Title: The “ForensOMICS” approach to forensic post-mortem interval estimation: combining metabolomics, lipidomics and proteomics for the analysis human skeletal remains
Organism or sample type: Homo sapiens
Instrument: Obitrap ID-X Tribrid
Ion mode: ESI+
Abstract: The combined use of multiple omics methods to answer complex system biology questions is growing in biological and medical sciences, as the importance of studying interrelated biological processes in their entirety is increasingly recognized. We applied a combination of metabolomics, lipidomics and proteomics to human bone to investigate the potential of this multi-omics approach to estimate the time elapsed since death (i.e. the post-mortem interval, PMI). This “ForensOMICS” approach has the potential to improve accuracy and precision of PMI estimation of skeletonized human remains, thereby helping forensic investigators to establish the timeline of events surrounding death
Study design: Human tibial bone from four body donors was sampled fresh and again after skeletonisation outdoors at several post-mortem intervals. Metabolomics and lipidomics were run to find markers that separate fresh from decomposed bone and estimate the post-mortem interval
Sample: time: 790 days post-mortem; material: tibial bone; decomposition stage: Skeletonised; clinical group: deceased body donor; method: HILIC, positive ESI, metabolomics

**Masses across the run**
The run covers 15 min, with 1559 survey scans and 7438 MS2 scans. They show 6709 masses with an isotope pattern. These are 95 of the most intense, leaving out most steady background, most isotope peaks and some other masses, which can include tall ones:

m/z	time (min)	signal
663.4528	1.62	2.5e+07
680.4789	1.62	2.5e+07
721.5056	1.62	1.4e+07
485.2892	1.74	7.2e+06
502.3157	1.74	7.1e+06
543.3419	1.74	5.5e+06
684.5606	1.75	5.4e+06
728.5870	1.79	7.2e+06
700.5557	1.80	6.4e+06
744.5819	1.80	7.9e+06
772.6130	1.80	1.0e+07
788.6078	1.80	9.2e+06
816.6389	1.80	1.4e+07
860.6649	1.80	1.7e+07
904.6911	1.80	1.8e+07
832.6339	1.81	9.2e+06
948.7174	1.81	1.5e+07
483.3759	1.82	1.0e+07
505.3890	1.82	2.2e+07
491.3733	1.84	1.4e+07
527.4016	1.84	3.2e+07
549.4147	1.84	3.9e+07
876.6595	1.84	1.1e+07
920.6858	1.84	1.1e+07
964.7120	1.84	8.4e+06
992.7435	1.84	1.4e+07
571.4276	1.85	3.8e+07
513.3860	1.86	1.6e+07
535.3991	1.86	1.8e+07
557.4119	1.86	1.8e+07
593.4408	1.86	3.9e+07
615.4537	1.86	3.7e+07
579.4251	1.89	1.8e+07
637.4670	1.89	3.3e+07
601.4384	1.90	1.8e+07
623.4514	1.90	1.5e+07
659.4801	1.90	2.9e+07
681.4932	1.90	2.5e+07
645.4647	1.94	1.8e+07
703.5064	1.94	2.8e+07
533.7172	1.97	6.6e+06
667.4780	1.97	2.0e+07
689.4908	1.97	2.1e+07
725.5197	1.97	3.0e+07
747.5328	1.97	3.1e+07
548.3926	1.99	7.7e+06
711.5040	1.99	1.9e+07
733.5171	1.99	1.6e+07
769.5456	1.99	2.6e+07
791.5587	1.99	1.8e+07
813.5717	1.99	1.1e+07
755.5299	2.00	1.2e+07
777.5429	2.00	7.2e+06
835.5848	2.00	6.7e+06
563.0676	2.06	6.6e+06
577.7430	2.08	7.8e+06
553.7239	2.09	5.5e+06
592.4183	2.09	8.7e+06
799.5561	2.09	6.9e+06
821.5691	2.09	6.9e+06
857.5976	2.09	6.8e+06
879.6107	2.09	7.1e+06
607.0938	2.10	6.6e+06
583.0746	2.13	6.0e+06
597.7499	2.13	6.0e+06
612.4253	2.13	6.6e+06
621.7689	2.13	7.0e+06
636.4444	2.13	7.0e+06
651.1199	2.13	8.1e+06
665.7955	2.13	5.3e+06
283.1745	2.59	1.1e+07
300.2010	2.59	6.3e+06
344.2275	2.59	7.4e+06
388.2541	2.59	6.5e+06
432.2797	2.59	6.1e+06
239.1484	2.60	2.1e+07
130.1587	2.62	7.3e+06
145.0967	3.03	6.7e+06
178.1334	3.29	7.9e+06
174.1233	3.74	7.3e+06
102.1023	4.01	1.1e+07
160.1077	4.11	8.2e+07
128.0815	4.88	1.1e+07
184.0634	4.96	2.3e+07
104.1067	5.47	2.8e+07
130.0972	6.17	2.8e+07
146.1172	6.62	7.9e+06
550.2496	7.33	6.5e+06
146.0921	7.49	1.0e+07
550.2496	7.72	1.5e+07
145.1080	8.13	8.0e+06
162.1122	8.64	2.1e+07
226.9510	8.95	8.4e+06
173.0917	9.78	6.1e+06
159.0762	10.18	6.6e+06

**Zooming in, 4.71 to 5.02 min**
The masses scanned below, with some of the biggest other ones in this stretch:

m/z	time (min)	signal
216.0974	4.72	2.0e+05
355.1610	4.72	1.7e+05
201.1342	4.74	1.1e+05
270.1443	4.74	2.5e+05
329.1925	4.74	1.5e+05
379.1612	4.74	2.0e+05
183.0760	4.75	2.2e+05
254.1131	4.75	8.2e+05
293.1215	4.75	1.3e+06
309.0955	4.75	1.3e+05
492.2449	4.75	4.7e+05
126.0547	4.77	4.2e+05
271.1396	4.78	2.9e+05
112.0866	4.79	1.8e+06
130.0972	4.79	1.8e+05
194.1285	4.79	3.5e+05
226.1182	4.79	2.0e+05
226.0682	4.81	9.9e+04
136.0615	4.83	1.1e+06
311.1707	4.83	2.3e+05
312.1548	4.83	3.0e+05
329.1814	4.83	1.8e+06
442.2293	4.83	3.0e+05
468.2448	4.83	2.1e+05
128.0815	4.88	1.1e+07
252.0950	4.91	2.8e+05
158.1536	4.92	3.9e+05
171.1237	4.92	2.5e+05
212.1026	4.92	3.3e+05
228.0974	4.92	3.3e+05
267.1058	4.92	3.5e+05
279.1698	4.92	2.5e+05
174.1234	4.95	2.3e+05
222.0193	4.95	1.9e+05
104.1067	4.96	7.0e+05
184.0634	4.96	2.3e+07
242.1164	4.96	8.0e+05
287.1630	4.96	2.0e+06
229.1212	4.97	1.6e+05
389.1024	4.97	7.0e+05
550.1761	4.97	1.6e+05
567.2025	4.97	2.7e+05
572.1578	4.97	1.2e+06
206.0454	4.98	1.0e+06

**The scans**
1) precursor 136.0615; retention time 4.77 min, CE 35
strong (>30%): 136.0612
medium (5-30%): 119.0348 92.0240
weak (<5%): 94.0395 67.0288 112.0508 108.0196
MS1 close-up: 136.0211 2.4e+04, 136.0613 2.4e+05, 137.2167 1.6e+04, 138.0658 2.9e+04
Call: The ion is C5H6N5+. Likely class: Imidazopyrimidines.
Fragment ions:
  136.0612 = C5H6N5+ (precursor)
  119.0348 = C5H3N4+
  94.0395 = C4H4N3+
  92.0240 = C4H2N3+
  67.0288 = C3H3N2+

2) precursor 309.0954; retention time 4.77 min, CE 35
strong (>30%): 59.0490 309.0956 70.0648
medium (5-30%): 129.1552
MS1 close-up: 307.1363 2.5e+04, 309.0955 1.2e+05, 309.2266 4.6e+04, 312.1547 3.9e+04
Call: Likely formula C11H18N4O4 ([M+K]+, ion C11H18KN4O4+). Likely class: Carboxylic acids and derivatives. Another ion of the same compound would help confirm this.
Fragment ions:
  309.0956 = C11H18KN4O4+ (precursor)
  70.0648 = C4H8N+
  59.0490 = C3H7O+

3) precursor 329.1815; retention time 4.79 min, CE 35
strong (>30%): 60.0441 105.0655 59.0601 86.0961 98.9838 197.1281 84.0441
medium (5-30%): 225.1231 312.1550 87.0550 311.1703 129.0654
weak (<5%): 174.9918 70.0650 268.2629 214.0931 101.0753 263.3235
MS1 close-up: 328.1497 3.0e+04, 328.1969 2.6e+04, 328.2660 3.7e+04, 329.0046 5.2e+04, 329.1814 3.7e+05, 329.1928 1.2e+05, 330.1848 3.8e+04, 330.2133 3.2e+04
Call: Likely formula C14H24N4O5 ([M+H]+, ion C14H25N4O5+).
Candidates for C14H24N4O5 [M+H]+, with the chance of each:
  CC(C)CC(NC(=O)C1CCC(=O)N1)C(=O)NC(CO)C(N)=O (in silico) 0.15
  not listed 0.85
Fragment ions:
  312.1550 = C14H22N3O5+
  311.1703 = C14H23N4O4+
  225.1231 = C11H17N2O3+
  197.1281 = C10H17N2O2+
  129.0654 = C5H9N2O2+
  105.0655 = C3H9N2O2+
  87.0550 = C3H7N2O+
  86.0961 = C5H12N+
  84.0441 = C4H6NO+
  70.0650 = C4H8N+
  60.0441 = C2H6NO+
  59.0601 = C2H7N2+

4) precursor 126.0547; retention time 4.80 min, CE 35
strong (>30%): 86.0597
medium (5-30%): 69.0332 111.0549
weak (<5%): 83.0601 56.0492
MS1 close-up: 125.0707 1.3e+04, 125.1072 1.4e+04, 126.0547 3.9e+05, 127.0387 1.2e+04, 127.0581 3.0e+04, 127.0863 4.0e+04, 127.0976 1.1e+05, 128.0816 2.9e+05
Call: The ion is C6H8NO2+.
Candidates for C6H7NO2 [M+H]+, with the chance of each:
  1-(2-oxoethenyl)pyrrolidin-2-one, O=C=CN1CCCC1=O 0.11
  not listed 0.89
Fragment ions:
  69.0332 = C4H5O+
  56.0492 = C3H6N+

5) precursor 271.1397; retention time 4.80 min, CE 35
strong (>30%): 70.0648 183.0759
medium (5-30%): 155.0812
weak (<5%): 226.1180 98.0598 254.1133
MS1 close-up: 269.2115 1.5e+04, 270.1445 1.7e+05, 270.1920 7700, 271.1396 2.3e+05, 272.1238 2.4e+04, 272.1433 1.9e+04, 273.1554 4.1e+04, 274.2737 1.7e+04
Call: Appears at about the same time as scan 2, and together they fit one molecule, C11H18N4O4, as [M+K]+ there and [M+H]+ here. So this ion is probably C11H19N4O4+.
Candidates for C11H18N4O4 [M+H]+, with the chance of each:
  CC(NC(=O)C1CCCN1C(=O)CNC=O)C(N)=O (in silico) 0.11
  CC(NC(=O)CNC(=O)C1CCCN1C=O)C(N)=O (in silico) 0.08
  not listed 0.81
Fragment ions:
  183.0759 = C8H11N2O3+
  155.0812 = C7H11N2O2+
  70.0648 = C4H8N+

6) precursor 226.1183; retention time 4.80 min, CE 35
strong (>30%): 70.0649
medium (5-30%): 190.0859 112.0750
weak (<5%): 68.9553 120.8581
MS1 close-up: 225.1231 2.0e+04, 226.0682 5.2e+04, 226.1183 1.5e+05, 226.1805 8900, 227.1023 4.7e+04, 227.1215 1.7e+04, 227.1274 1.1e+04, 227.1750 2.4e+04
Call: The ion is C10H16N3O3+.
Fragment ions:
  112.0750 = C6H10NO+
  70.0649 = C4H8N+

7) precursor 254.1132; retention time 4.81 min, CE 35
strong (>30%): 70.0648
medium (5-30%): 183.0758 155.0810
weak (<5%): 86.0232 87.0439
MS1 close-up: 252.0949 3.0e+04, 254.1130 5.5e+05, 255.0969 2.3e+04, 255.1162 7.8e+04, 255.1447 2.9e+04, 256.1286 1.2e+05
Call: The ion is C11H16N3O4+. Likely class: Carboxylic acids and derivatives.
Fragment ions:
  183.0758 = C8H11N2O3+
  155.0810 = C7H11N2O2+
  70.0648 = C4H8N+

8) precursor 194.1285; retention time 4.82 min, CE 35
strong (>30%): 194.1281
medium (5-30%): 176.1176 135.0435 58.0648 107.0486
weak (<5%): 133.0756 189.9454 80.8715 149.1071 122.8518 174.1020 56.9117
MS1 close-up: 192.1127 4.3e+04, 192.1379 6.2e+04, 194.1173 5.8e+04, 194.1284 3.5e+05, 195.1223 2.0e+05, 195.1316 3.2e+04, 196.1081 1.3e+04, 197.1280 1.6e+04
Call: The ion is C10H16N3O+.
Fragment ions:
  194.1281 = C10H16N3O+ (precursor)
  176.1176 = C10H14N3+
  149.1071 = C9H13N2+
  133.0756 = C8H9N2+
  107.0486 = C7H7O+
  58.0648 = C3H8N+

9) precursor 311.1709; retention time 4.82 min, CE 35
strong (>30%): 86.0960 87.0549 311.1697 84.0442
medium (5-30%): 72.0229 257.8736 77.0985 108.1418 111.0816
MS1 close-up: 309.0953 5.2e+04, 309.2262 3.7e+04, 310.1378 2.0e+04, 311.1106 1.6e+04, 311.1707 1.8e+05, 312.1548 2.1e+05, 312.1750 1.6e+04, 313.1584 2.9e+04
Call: The ion is C14H23N4O4+.
Fragment ions:
  311.1697 = C14H23N4O4+ (precursor)
  87.0549 = C3H7N2O+
  86.0960 = C5H12N+
  84.0442 = C4H6NO+

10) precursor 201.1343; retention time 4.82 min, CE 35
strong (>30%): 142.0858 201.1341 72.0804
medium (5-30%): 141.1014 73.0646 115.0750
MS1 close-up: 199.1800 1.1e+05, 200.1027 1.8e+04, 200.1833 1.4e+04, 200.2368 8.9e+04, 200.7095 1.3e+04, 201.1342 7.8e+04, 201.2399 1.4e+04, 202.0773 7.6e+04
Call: The ion is C8H17N4O2+.
Candidates for C8H16N4O2 [M+H]+, with the chance of each:
  CNC1CC(CCNC(=N)N)OC1=O (in silico) 0.06
  CCC(=O)C(=O)N(C)CCN=C(N)N 0.04
  not listed 0.90
Fragment ions:
  201.1341 = C8H17N4O2+ (precursor)
  142.0858 = C7H12NO2+
  141.1014 = C7H13N2O+
  115.0750 = C6H11O2+
  73.0646 = C4H9O+
  72.0804 = C4H10N+

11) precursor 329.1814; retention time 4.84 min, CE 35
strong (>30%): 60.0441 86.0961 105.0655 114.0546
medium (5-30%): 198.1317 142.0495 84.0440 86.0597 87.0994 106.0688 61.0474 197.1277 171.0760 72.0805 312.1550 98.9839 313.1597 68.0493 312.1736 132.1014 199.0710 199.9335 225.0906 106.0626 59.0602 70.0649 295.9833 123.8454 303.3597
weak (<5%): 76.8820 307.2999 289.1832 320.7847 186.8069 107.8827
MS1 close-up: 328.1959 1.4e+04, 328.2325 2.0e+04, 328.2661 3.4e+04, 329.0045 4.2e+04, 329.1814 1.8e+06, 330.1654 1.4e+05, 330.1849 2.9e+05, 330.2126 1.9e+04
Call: Likely formula C14H24N4O5 ([M+H]+, ion C14H25N4O5+).
Fragment ions:
  312.1550 = C14H22N3O5+
  199.0710 = C8H11N2O4+
  197.1277 = C10H17N2O2+
  171.0760 = C7H11N2O3+
  142.0495 = C6H8NO3+
  132.1014 = C6H14NO2+
  114.0546 = C5H8NO2+
  105.0655 = C3H9N2O2+
  86.0961 = C5H12N+
  86.0597 = C4H8NO+
  84.0440 = C4H6NO+
  72.0805 = C4H10N+
  70.0649 = C4H8N+
  68.0493 = C4H6N+
  60.0441 = C2H6NO+
  59.0602 = C2H7N2+

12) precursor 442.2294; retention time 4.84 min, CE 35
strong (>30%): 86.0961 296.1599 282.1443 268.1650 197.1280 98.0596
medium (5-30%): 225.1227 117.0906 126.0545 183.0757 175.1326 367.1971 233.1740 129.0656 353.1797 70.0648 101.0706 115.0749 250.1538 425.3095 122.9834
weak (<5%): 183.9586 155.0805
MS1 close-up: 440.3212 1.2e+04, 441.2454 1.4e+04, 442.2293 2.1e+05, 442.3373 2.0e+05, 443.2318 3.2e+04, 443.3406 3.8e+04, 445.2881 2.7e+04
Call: Neutral losses: C2H5NO2 to 367.1971.

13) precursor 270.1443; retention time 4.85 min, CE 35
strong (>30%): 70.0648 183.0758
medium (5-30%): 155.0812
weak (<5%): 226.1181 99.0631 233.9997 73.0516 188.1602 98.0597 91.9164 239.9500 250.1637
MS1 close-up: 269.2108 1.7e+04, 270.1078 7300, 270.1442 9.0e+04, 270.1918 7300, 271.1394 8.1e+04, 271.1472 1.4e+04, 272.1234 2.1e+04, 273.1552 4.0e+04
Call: Likely formula C12H19N3O4 ([M+H]+, ion C12H20N3O4+). Likely class: Carboxylic acids and derivatives.
Fragment ions:
  226.1181 = C10H16N3O3+
  183.0758 = C8H11N2O3+
  155.0812 = C7H11N2O2+
  70.0648 = C4H8N+

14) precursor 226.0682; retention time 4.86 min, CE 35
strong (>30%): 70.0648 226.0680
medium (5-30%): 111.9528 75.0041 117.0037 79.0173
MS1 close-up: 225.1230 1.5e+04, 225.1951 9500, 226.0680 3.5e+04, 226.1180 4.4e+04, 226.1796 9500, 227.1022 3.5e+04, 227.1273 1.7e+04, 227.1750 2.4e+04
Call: Tentative formulas, best first: C14H12NS+, score 0.18. The spectrum may be mixed.

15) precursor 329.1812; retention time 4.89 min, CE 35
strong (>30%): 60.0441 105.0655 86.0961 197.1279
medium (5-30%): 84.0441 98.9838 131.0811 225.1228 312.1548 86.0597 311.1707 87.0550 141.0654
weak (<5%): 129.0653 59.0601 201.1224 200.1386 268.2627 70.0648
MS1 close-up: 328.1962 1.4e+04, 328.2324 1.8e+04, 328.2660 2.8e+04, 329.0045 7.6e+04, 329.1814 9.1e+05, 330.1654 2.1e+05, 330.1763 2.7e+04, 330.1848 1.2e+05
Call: Likely formula C14H24N4O5 ([M+H]+, ion C14H25N4O5+).
Candidates for C14H24N4O5 [M+H]+, with the chance of each:
  CC(C)CC(NC(=O)C1CCC(=O)N1)C(=O)NC(CO)C(N)=O (in silico) 0.15
  not listed 0.85
Fragment ions:
  312.1548 = C14H22N3O5+
  311.1707 = C14H23N4O4+
  225.1228 = C11H17N2O3+
  197.1279 = C10H17N2O2+
  141.0654 = C6H9N2O2+
  131.0811 = C5H11N2O2+
  129.0653 = C5H9N2O2+
  105.0655 = C3H9N2O2+
  87.0550 = C3H7N2O+
  86.0961 = C5H12N+
  86.0597 = C4H8NO+
  84.0441 = C4H6NO+
  60.0441 = C2H6NO+
  59.0601 = C2H7N2+

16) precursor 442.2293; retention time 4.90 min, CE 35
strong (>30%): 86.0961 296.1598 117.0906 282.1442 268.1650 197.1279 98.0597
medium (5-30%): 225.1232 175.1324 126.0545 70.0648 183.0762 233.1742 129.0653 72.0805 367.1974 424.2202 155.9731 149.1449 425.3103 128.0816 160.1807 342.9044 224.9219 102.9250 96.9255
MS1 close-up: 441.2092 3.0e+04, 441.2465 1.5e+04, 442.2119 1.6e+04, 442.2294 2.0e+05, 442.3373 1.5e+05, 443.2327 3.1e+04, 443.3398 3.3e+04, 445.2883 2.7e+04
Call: Unassigned.

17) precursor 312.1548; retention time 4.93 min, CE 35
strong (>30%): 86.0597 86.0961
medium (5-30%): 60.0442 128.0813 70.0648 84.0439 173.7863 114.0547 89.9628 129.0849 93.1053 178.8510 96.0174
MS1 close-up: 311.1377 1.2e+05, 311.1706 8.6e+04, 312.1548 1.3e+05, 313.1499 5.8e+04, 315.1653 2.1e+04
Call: Appears at about the same time as scan 3, and together they fit one molecule, C14H24N4O5, as [M+H]+ there and [M+H-NH3]+ here. That would make the ion C14H22N3O5+.
Candidates, with the chance of each:
  Hydroxyprolyl-Tyrosine, O=C(O)C(Cc1ccc(O)cc1)NC(=O)C1CC(O)CN1 as [M+NH4]+ 0.07
  CC=C1NC(=O)COC(=O)C(C(C)CC)NC(=O)CNC1=O as [M+H]+ (in silico) 0.04
  not listed 0.89
Fragment ions:
  128.0813 = C5H10N3O+
  114.0547 = C5H8NO2+
  86.0961 = C5H12N+
  86.0597 = C4H8NO+
  84.0439 = C4H6NO+
  70.0648 = C4H8N+
  60.0442 = C2H6NO+

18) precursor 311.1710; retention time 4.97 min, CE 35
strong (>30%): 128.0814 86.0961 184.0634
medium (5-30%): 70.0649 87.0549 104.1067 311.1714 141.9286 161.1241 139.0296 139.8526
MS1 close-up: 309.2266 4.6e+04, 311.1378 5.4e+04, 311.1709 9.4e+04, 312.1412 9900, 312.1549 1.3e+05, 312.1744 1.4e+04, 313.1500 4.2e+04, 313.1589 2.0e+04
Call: Tentative composition C14H23N4O4+. A better scan would help confirm this.
Fragment ions:
  311.1714 = C14H23N4O4+ (precursor)
  184.0634 = C11H8N2O+•
  128.0814 = C5H10N3O+
  104.1067 = C5H14NO+
  87.0549 = C3H7N2O+
  86.0961 = C5H12N+
  70.0649 = C4H8N+

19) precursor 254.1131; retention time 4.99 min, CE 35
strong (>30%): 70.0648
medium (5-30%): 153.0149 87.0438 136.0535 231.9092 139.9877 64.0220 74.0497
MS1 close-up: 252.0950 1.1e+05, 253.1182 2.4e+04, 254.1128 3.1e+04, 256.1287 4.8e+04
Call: Tentative composition C11H16N3O4+.
Fragment ions:
  87.0438 = C4H7O2+
  70.0648 = C4H8N+

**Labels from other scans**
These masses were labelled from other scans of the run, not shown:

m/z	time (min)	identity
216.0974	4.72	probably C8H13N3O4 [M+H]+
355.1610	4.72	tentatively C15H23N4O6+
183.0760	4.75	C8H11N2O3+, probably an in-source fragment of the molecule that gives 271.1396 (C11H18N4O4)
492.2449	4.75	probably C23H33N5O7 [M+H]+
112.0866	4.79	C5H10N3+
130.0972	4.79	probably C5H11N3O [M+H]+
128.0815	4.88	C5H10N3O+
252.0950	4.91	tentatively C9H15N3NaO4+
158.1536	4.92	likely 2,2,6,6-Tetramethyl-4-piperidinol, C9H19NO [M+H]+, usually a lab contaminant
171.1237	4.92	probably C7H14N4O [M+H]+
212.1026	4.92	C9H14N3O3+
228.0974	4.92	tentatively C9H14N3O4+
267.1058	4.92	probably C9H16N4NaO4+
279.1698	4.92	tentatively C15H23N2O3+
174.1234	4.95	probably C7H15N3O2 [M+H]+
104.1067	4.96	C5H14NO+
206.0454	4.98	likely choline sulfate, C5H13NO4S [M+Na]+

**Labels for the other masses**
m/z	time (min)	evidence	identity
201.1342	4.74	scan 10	C8H17N4O2+
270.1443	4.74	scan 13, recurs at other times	probably C12H19N3O4 [M+H]+ (perhaps background, or a peak's tail)
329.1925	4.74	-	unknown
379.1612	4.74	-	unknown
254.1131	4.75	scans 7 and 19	C11H16N3O4+
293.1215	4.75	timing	probably [M+Na]+ of the molecule that gives 271.1396 (C11H18N4O4)
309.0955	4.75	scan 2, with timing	probably [M+K]+ of the molecule that gives 271.1396 (C11H18N4O4)
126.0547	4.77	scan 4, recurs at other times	C6H8NO2+ (perhaps background, or a peak's tail)
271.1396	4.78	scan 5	probably C11H18N4O4 [M+H]+
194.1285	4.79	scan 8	C10H16N3O+
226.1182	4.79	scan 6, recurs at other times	C10H16N3O3+ (perhaps background, or a peak's tail)
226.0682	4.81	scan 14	unknown
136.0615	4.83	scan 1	C5H6N5+
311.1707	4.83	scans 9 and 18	C14H23N4O4+
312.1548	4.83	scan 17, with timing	probably [M+H-NH3]+ of the molecule that gives 329.1814 (C14H24N4O5)
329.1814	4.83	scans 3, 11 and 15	probably C14H24N4O5 [M+H]+
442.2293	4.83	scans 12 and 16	unknown
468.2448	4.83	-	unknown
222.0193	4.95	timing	probably [M+K]+ of the molecule that gives 206.0454 (likely choline sulfate)
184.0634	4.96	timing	probably [M+H]+ of the molecule that gives 206.0454 (likely choline sulfate)
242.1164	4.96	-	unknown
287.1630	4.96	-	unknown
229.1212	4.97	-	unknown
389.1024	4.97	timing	probably [2M+Na]+ of the molecule that gives 206.0454 (likely choline sulfate)
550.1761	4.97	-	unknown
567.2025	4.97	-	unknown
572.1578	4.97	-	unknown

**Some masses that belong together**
- At 4.78 min, 4 masses probably come from one molecule, C11H18N4O4: 271.1396 [M+H]+, 293.1215 [M+Na]+, 309.0955 [M+K]+ and 183.0760 fragment.
- At 4.83 min, 2 masses probably come from one molecule, C14H24N4O5: 329.1814 [M+H]+ and 312.1548 [M+H-NH3]+.
- At 4.98 min, 4 masses probably come from one molecule, likely choline sulfate (C5H13NO4S): 206.0454 [M+Na]+, 184.0634 [M+H]+, 222.0193 [M+K]+ and 389.1024 [2M+Na]+.